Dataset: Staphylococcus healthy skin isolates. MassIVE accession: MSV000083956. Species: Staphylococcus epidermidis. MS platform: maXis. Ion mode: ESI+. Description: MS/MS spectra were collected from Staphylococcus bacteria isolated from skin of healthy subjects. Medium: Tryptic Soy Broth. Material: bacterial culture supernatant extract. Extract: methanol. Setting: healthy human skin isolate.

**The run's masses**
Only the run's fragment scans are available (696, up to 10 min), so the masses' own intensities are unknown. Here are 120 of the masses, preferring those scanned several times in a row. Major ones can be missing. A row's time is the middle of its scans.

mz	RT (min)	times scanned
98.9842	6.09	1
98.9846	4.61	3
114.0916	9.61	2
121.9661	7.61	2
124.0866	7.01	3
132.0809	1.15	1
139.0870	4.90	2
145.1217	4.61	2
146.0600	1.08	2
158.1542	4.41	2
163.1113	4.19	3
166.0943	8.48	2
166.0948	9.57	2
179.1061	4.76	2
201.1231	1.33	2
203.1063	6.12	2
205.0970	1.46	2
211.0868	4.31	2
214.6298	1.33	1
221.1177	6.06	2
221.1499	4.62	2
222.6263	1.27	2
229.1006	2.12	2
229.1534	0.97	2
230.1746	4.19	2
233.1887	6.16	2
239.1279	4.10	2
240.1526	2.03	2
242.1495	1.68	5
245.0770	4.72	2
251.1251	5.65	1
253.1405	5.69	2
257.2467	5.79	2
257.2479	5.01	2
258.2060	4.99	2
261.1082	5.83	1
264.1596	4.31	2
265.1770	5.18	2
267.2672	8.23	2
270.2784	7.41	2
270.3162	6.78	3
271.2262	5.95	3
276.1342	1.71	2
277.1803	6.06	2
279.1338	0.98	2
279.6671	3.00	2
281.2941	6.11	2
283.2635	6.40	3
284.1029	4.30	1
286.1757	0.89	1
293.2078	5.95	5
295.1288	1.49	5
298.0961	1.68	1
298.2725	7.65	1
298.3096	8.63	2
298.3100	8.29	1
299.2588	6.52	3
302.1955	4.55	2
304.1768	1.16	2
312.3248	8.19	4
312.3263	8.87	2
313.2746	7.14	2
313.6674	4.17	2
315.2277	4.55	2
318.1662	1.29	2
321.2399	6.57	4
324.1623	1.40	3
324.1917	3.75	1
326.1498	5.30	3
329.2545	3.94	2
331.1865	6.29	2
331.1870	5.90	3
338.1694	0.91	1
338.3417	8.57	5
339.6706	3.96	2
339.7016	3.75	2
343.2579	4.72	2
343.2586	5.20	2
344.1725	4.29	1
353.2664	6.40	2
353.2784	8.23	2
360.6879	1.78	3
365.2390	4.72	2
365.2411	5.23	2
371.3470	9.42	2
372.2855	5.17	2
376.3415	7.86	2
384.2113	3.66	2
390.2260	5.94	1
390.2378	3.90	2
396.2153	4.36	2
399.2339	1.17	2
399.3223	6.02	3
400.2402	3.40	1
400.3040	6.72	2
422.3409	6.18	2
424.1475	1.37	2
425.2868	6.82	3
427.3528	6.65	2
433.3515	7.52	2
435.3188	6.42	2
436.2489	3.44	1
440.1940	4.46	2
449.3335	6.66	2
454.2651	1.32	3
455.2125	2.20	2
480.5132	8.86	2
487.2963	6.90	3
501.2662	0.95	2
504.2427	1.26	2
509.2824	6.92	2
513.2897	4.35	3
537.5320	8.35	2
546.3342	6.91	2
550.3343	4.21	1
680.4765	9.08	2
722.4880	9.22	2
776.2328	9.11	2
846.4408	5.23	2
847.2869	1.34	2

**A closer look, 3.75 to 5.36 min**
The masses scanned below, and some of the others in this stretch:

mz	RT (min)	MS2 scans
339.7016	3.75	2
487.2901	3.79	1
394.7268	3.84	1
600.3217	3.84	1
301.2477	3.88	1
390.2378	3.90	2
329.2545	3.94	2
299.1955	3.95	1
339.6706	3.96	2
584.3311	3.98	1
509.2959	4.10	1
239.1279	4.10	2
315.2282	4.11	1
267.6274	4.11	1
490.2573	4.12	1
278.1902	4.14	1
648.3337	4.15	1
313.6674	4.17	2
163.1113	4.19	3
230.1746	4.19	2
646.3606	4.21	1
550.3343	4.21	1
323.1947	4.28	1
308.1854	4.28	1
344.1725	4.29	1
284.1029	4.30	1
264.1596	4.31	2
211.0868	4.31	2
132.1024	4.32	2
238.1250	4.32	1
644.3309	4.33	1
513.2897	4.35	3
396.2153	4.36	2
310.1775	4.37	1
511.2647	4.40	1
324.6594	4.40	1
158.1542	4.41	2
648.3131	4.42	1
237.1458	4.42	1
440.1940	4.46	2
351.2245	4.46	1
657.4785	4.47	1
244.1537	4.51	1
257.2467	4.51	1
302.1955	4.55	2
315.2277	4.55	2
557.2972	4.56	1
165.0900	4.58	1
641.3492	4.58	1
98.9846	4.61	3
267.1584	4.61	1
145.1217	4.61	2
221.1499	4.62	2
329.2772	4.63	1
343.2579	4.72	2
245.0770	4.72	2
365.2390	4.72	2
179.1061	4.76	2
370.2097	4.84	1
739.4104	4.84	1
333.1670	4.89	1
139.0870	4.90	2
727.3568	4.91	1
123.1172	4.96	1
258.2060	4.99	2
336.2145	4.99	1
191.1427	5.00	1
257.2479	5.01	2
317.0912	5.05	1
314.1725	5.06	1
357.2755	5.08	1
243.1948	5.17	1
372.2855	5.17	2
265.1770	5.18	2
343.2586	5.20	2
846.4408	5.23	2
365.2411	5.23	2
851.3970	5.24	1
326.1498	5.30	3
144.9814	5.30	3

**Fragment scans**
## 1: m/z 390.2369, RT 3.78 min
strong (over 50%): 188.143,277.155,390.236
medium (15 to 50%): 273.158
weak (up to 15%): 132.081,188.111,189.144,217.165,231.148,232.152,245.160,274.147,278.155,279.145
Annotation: Ion formula probably C21H32N3O4+. Estimated probability 0.78.
Fragment ions:
- 132.081 = C9H10N+
- 188.143 = C13H18N+
- 231.148 = C14H19N2O+ (loss of C7H13NO3)
- 273.158 = C16H21N2O2+ (loss of C5H11NO2)
- 278.155 = C19H20NO+
- 390.236 = C21H32N3O4+ precursor

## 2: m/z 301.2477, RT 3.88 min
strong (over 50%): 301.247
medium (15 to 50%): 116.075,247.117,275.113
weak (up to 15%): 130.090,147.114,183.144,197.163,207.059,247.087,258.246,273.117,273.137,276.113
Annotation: Ion formula probably C16H33N2O3+. This scan alone may not settle the call.

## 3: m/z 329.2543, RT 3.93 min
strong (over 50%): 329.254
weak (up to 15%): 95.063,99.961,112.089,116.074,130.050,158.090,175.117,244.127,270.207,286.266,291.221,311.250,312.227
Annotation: Ion C16H33N4O3+, likely [M+H]+ of C16H32N4O3; structure open. Estimated probability 0.80. Likely class: Carboxylic acids and derivatives.
Fragment ions:
- 130.050 = C5H8NO3+ (loss of C11H25N3)
- 158.090 = C6H12N3O2+ (loss of C10H21NO)
- 175.117 = C6H15N4O2+ (loss of C10H18O)
- 270.207 = C15H28NO3+ (loss of CH5N3)
- 312.227 = C16H30N3O3+ (loss of NH3)
- 329.254 = C16H33N4O3+ precursor

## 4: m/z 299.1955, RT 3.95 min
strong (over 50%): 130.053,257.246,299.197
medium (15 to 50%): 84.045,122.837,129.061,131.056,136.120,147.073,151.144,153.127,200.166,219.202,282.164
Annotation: Ion C15H27N2O4+, likely [M+H]+ of C15H26N2O4; structure open.

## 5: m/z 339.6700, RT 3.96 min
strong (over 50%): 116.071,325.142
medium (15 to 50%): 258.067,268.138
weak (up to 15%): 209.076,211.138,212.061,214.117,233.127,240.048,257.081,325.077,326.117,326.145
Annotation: By mass alone: 116.071 C5H10NO2+.

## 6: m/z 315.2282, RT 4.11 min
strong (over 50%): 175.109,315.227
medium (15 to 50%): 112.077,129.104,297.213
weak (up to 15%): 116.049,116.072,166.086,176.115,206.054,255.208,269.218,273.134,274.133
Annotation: Ion C16H31N2O4+, likely [M+H]+ of C16H30N2O4; structure open. Estimated probability 0.86. Likely class: Carboxylic acids and derivatives. This scan alone may not settle the call.
Fragment ions:
- 112.077 = C6H10NO+
- 116.049 = C8H6N+
- 116.072 = C5H10NO2+ (loss of C11H21NO2)
- 129.104 = C6H13N2O+ (loss of C10H18O3)
- 166.086 = C9H12NO2+
- 175.109 = C7H15N2O3+ (loss of C9H16O)
- 255.208 = C14H27N2O2+ (loss of C2H4O2)
- 315.227 = C16H31N2O4+ precursor
Candidates for C16H30N2O4 [M+H]+, with the chance of each:
- CCCCCCCCC(=O)NC(CCCNC(C)=O)C(=O)O (in silico), p=6%
- CCCCCCCCC(=O)NCCCC(NC(C)=O)C(=O)O (in silico), p=4%
- other, p=90%

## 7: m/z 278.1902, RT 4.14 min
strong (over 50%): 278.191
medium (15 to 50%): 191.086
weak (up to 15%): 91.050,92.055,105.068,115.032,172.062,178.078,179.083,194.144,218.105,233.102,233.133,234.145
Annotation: Ion formula C20H24N+; adduct and structure open.

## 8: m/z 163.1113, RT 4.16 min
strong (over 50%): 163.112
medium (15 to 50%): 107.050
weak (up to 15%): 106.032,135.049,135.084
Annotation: Ion C11H15O+, likely [M+H]+ of C11H14O; structure open. Estimated probability 0.88.
Fragment ions:
- 107.050 = C7H7O+ (loss of C4H8)
- 163.112 = C11H15O+ precursor
Candidates for C11H14O [M+H]+, with the chance of each:
- 1,1-dimethyl-2,3-dihydroinden-5-ol, CC1(C)CCc2cc(O)ccc21, p=10%
- 2-pentyl-7-oxabicyclo[4.1.0]hepta-1,3,5-triene, CCCCCc1cccc2c1O2, p=4%
- other, p=86%

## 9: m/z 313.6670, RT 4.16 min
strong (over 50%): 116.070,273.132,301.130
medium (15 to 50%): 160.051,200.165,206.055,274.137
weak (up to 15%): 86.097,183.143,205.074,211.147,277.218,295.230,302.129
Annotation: By mass alone: 86.097 C5H12N+.

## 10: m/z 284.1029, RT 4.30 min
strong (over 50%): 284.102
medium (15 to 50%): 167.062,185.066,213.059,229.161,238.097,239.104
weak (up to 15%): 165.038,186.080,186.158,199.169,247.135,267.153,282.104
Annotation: Ion formula probably C15H14N3O3+. This scan alone may not settle the call. Estimated probability 0.70.
Fragment ions:
- 167.062 = C11H7N2+ (loss of C4H7NO3)
- 238.097 = C14H12N3O+ (loss of CH2O2)
- 284.102 = C15H14N3O3+ precursor
Candidates for C15H13N3O3 [M+H]+, with the chance of each:
- 2-(9H-pyrido[3,4-b]indole-3-carbonylamino)propanoic acid, CC(NC(=O)c1cc2c(cn1)[nH]c1ccccc12)C(=O)O, p=25%
- other, p=75%

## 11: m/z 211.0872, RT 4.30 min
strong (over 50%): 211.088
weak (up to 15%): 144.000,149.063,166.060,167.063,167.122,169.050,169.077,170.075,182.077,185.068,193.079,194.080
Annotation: Ion formula C13H11N2O+; adduct and structure open. This scan alone may not settle the call.

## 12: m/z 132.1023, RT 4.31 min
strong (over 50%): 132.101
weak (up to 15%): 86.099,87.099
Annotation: Ion formula C6H14NO2+; adduct and structure open. This scan alone may not settle the call.

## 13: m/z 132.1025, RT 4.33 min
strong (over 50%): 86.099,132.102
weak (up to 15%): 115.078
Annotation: Ion formula C6H14NO2+; adduct and structure open. This scan alone may not settle the call.

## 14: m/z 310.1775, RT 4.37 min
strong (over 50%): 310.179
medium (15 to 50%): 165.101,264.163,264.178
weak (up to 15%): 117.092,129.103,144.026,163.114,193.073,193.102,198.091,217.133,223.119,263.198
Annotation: Ion formula probably C15H24N3O4+. The call may need more than this one scan.

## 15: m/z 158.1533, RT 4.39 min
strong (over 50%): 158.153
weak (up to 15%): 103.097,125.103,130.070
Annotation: Ion formula probably C9H20NO+.

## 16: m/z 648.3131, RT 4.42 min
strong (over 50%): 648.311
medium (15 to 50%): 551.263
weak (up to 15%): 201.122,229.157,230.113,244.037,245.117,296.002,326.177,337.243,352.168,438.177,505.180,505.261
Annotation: Ion C31H43N7NaO7+, likely [M+Na]+ of C31H43N7O7; structure open. This ion alone may not settle the call. Estimated probability 0.73.

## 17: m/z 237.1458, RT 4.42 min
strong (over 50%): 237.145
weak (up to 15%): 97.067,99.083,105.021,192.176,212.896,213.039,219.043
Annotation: Ion formula probably C12H22NaO3+. This ion alone may not settle the call.

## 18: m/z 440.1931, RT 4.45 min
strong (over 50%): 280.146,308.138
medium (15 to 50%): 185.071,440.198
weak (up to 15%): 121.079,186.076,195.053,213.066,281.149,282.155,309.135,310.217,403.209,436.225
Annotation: Ion C22H26N5O5+, likely [M+H]+ of C22H25N5O5; structure open. This scan alone may not settle the call. Estimated probability 0.73.
Fragment ions:
- 185.071 = C11H9N2O+
- 213.066 = C12H9N2O2+
- 280.146 = C17H18N3O+ (loss of C5H8N2O4)
- 282.155 = C12H20N5O3+ (loss of C10H6O2)
- 309.135 = C17H17N4O2+ (loss of C5H9NO3)
Candidates for C22H25N5O5 [M+H]+, with the chance of each:
- CC(C)CC(NC(=O)c1cc2c(cn1)[nH]c1ccccc12)C(=O)NC(CC(N)=O)C(=O)O (in silico), p=13%
- other, p=87%

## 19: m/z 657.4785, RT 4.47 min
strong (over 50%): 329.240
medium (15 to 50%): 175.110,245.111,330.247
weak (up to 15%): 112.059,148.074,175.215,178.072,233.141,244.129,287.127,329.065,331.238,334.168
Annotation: Ion formula probably C34H65N4O8+. This ion alone may not settle the call. Estimated probability 0.65.
Fragment ions:
- 148.074 = C9H10NO+
- 178.072 = C6H12NO5+
- 233.141 = C12H17N4O+
- 244.129 = C10H18N3O4+
- 329.240 = C17H33N2O4+

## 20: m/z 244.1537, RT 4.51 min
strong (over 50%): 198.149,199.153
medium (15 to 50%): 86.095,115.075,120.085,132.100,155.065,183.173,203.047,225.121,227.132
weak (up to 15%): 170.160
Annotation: Ion formula probably C12H22NO4+. Much of the strong signal is not assigned to this ion.

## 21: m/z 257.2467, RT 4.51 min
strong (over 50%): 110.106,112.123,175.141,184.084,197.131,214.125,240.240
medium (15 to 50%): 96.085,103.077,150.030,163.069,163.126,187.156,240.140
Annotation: By mass alone: 103.077 C5H11O2+.

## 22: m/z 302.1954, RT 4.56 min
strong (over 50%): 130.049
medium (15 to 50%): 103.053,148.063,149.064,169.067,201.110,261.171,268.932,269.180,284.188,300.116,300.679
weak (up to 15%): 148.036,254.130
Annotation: Ion formula probably C15H28NO5+. Estimated probability 0.65.
Fragment ions:
- 103.053 = C8H7+
- 130.049 = C5H8NO3+ (loss of C10H20O2)
- 201.110 = C10H17O4+ (loss of C5H11NO)
- 261.171 = C13H25O5+ (loss of C2H3N)
- 284.188 = C15H26NO4+ (loss of H2O)
Candidates for C15H27NO5 [M+H]+, with the chance of each:
- Glu-C10:0, CCCCCCCCCC(=O)NC(CCC(=O)O)C(=O)O, p=20%
- 4-amino-5-decanoyloxy-5-oxopentanoic acid, CCCCCCCCCC(=O)OC(=O)C(N)CCC(=O)O, p=5%
- other, p=75%

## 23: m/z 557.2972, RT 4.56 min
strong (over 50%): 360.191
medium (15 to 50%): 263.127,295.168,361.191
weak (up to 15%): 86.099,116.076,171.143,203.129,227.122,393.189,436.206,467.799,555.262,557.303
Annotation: Ion C29H41N4O7+, likely [M+H]+ of C29H40N4O7; structure open. This scan alone may not settle the call. Estimated probability 0.73.
Fragment ions:
- 227.122 = C7H19N2O6+
- 360.191 = C19H26N3O4+ (loss of C10H15NO3)
- 436.206 = C21H30N3O7+ (loss of C8H11N)

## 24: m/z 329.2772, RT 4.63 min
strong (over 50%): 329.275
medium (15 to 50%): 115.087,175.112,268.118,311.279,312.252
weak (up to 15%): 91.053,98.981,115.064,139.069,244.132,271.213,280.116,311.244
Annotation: Mass differences fit NH3 to 312.252. By mass alone: 115.087 C5H11N2O+.

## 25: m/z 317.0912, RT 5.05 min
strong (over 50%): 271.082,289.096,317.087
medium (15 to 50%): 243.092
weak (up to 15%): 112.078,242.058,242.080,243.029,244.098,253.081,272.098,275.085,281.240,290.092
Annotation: Formula candidates: C16H14FN2O4+ 0.52. Top candidate: [M+H]+ of C16H13FN2O4. Under C16H14FN2O4+: fragment formulas: 289.096 C15H14FN2O3+, 275.085 C14H12FN2O3+, 243.092 C14H12FN2O+. Mass differences fit CO to 289.096, C2H2O3 to 243.092, C2H5NO2 to 242.058.

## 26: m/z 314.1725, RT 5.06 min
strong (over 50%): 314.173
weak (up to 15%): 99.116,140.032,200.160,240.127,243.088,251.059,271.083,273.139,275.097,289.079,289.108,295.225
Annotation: Ion formula probably C17H25NNaO3+. This ion alone may not settle the call.

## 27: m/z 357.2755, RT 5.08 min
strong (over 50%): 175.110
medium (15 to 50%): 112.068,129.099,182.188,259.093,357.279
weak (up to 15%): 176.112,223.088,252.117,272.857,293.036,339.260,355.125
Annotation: Ion C19H37N2O4+, likely [M+H]+ of C19H36N2O4; structure open. Estimated probability 0.89. Likely class: Carboxylic acids and derivatives. This scan alone may not settle the call.
Fragment ions:
- 175.110 = C12H15O+
- 339.260 = C19H35N2O3+ (loss of H2O)
Candidates for C19H36N2O4 [M+H]+, with the chance of each:
- CCCCCCCCCCCC(=O)NC(CCCNC(C)=O)C(=O)O (in silico), p=7%
- CCCCCCCCCCCC(=O)NCCCC(NC(C)=O)C(=O)O (in silico), p=7%
- other, p=86%

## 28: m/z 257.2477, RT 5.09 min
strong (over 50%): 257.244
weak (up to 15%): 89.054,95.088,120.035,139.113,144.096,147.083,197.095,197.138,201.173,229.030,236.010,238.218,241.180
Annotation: Ion formula probably C16H33O2+. This scan alone may not settle the call. Much of the strong signal is not assigned to this ion.

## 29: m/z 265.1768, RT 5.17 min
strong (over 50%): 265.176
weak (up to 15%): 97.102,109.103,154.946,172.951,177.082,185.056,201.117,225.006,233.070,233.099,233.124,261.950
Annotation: Ion formula probably C14H26NaO3+. This ion alone may not settle the call.

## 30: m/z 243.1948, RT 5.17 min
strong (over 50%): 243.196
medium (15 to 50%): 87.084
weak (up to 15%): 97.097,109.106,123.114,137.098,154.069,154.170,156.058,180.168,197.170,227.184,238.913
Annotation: Ion formula probably C14H27O3+. This scan alone may not settle the call.

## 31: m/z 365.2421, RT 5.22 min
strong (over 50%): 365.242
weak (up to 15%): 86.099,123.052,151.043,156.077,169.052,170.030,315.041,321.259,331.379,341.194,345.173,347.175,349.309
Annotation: Ion formula C18H34N2NaO4+; adduct and structure open. This ion alone may not settle the call.

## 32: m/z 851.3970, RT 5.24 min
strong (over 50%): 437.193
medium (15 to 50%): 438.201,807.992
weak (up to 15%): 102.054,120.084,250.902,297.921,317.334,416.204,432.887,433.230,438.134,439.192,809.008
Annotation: Ion formula probably C48H60NaO12+. Estimated probability 0.79.

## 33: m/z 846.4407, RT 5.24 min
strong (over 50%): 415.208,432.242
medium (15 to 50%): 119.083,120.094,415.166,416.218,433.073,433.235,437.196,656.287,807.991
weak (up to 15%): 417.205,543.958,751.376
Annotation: Ion formula probably C48H64NO12+. This ion alone may not settle the call. Estimated probability 0.76.
Fragment ions:
- 415.166 = C30H23O2+
- 417.205 = C27H29O4+
- 433.235 = C28H33O4+
- 656.287 = C38H42NO9+ (loss of C10H22O3)

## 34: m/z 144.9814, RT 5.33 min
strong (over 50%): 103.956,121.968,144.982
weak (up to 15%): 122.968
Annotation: Likely iron adduct ion: FeC3H7NO2+. This scan alone may not settle the call. Estimated probability 0.92.

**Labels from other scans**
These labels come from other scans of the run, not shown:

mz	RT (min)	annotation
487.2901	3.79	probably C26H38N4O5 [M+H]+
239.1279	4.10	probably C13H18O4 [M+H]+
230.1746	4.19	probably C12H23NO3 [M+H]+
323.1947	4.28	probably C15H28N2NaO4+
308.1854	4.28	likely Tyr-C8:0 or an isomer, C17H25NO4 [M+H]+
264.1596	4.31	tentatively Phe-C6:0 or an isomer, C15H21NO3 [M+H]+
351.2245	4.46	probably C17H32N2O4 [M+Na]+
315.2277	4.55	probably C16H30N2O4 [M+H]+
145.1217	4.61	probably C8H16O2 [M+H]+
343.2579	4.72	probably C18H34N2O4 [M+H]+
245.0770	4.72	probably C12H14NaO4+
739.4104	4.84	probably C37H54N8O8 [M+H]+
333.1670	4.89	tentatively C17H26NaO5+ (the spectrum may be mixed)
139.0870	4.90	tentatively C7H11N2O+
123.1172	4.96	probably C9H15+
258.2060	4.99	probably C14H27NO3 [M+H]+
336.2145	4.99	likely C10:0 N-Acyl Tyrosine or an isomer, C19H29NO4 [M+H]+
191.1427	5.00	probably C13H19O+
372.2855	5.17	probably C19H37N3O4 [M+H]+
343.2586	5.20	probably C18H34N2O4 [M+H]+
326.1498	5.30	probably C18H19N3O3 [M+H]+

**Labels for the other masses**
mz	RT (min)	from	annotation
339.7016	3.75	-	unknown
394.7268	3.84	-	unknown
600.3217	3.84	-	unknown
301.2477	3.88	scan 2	tentatively C16H33N2O3+
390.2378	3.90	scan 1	tentatively C21H32N3O4+
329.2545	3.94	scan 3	probably C16H32N4O3 [M+H]+
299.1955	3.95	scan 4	probably C15H26N2O4 [M+H]+
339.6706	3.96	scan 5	unknown
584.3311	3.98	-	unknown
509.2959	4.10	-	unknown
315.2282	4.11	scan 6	probably C16H30N2O4 [M+H]+
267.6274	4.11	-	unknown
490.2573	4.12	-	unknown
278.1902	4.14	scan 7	probably C20H24N+
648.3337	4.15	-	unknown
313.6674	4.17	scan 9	unknown
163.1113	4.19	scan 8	probably C11H14O [M+H]+
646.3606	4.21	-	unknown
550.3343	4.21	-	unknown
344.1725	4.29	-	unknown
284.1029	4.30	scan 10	tentatively C15H14N3O3+
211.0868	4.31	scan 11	probably C13H11N2O+
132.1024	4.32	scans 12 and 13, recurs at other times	probably C6H14NO2+ (perhaps background, or a peak's tail)
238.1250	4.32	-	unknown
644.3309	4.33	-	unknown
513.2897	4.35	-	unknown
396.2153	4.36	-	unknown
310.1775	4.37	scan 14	tentatively C15H24N3O4+
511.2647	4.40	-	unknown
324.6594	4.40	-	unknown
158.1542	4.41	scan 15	tentatively C9H20NO+
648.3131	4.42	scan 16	probably C31H43N7O7 [M+Na]+
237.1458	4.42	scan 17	tentatively C12H22NaO3+
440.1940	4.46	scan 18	probably C22H25N5O5 [M+H]+
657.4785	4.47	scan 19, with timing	probably [2M+H]+ of the molecule that gives 351.2245 (C17H32N2O4)
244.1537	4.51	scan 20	tentatively C12H22NO4+ (the spectrum may be mixed)
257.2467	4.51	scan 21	unknown
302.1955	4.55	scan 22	tentatively C15H28NO5+
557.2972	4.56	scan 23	probably C29H40N4O7 [M+H]+
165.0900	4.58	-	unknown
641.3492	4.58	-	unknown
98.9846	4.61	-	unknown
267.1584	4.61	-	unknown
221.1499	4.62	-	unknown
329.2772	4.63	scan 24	unknown
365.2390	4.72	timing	probably [M+Na]+ of the molecule that gives 343.2579 (C18H34N2O4)
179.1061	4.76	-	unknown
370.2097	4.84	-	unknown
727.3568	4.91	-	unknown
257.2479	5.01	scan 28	tentatively C16H33O2+ (the spectrum may be mixed)
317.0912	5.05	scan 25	unknown
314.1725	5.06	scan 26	tentatively C17H25NNaO3+
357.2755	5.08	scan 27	probably C19H36N2O4 [M+H]+
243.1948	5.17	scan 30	tentatively C14H27O3+
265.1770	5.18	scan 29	tentatively C14H26NaO3+
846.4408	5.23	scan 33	tentatively C48H64NO12+
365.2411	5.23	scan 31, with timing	probably [M+Na]+ of the molecule that gives 343.2586 (C18H34N2O4)
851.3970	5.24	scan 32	tentatively C48H60NaO12+
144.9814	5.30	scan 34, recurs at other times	probably an iron adduct ion (perhaps background, or a peak's tail)

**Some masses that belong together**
- At 4.46 min, 2 masses probably come from one molecule, C17H32N2O4: 351.2245 [M+Na]+ and 657.4785 [2M+H]+.
- At 4.72 min, 2 masses probably come from one molecule, C18H34N2O4: 343.2579 [M+H]+ and 365.2390 [M+Na]+.
- At 5.20 min, 2 masses probably come from one molecule, C18H34N2O4: 343.2586 [M+H]+ and 365.2411 [M+Na]+.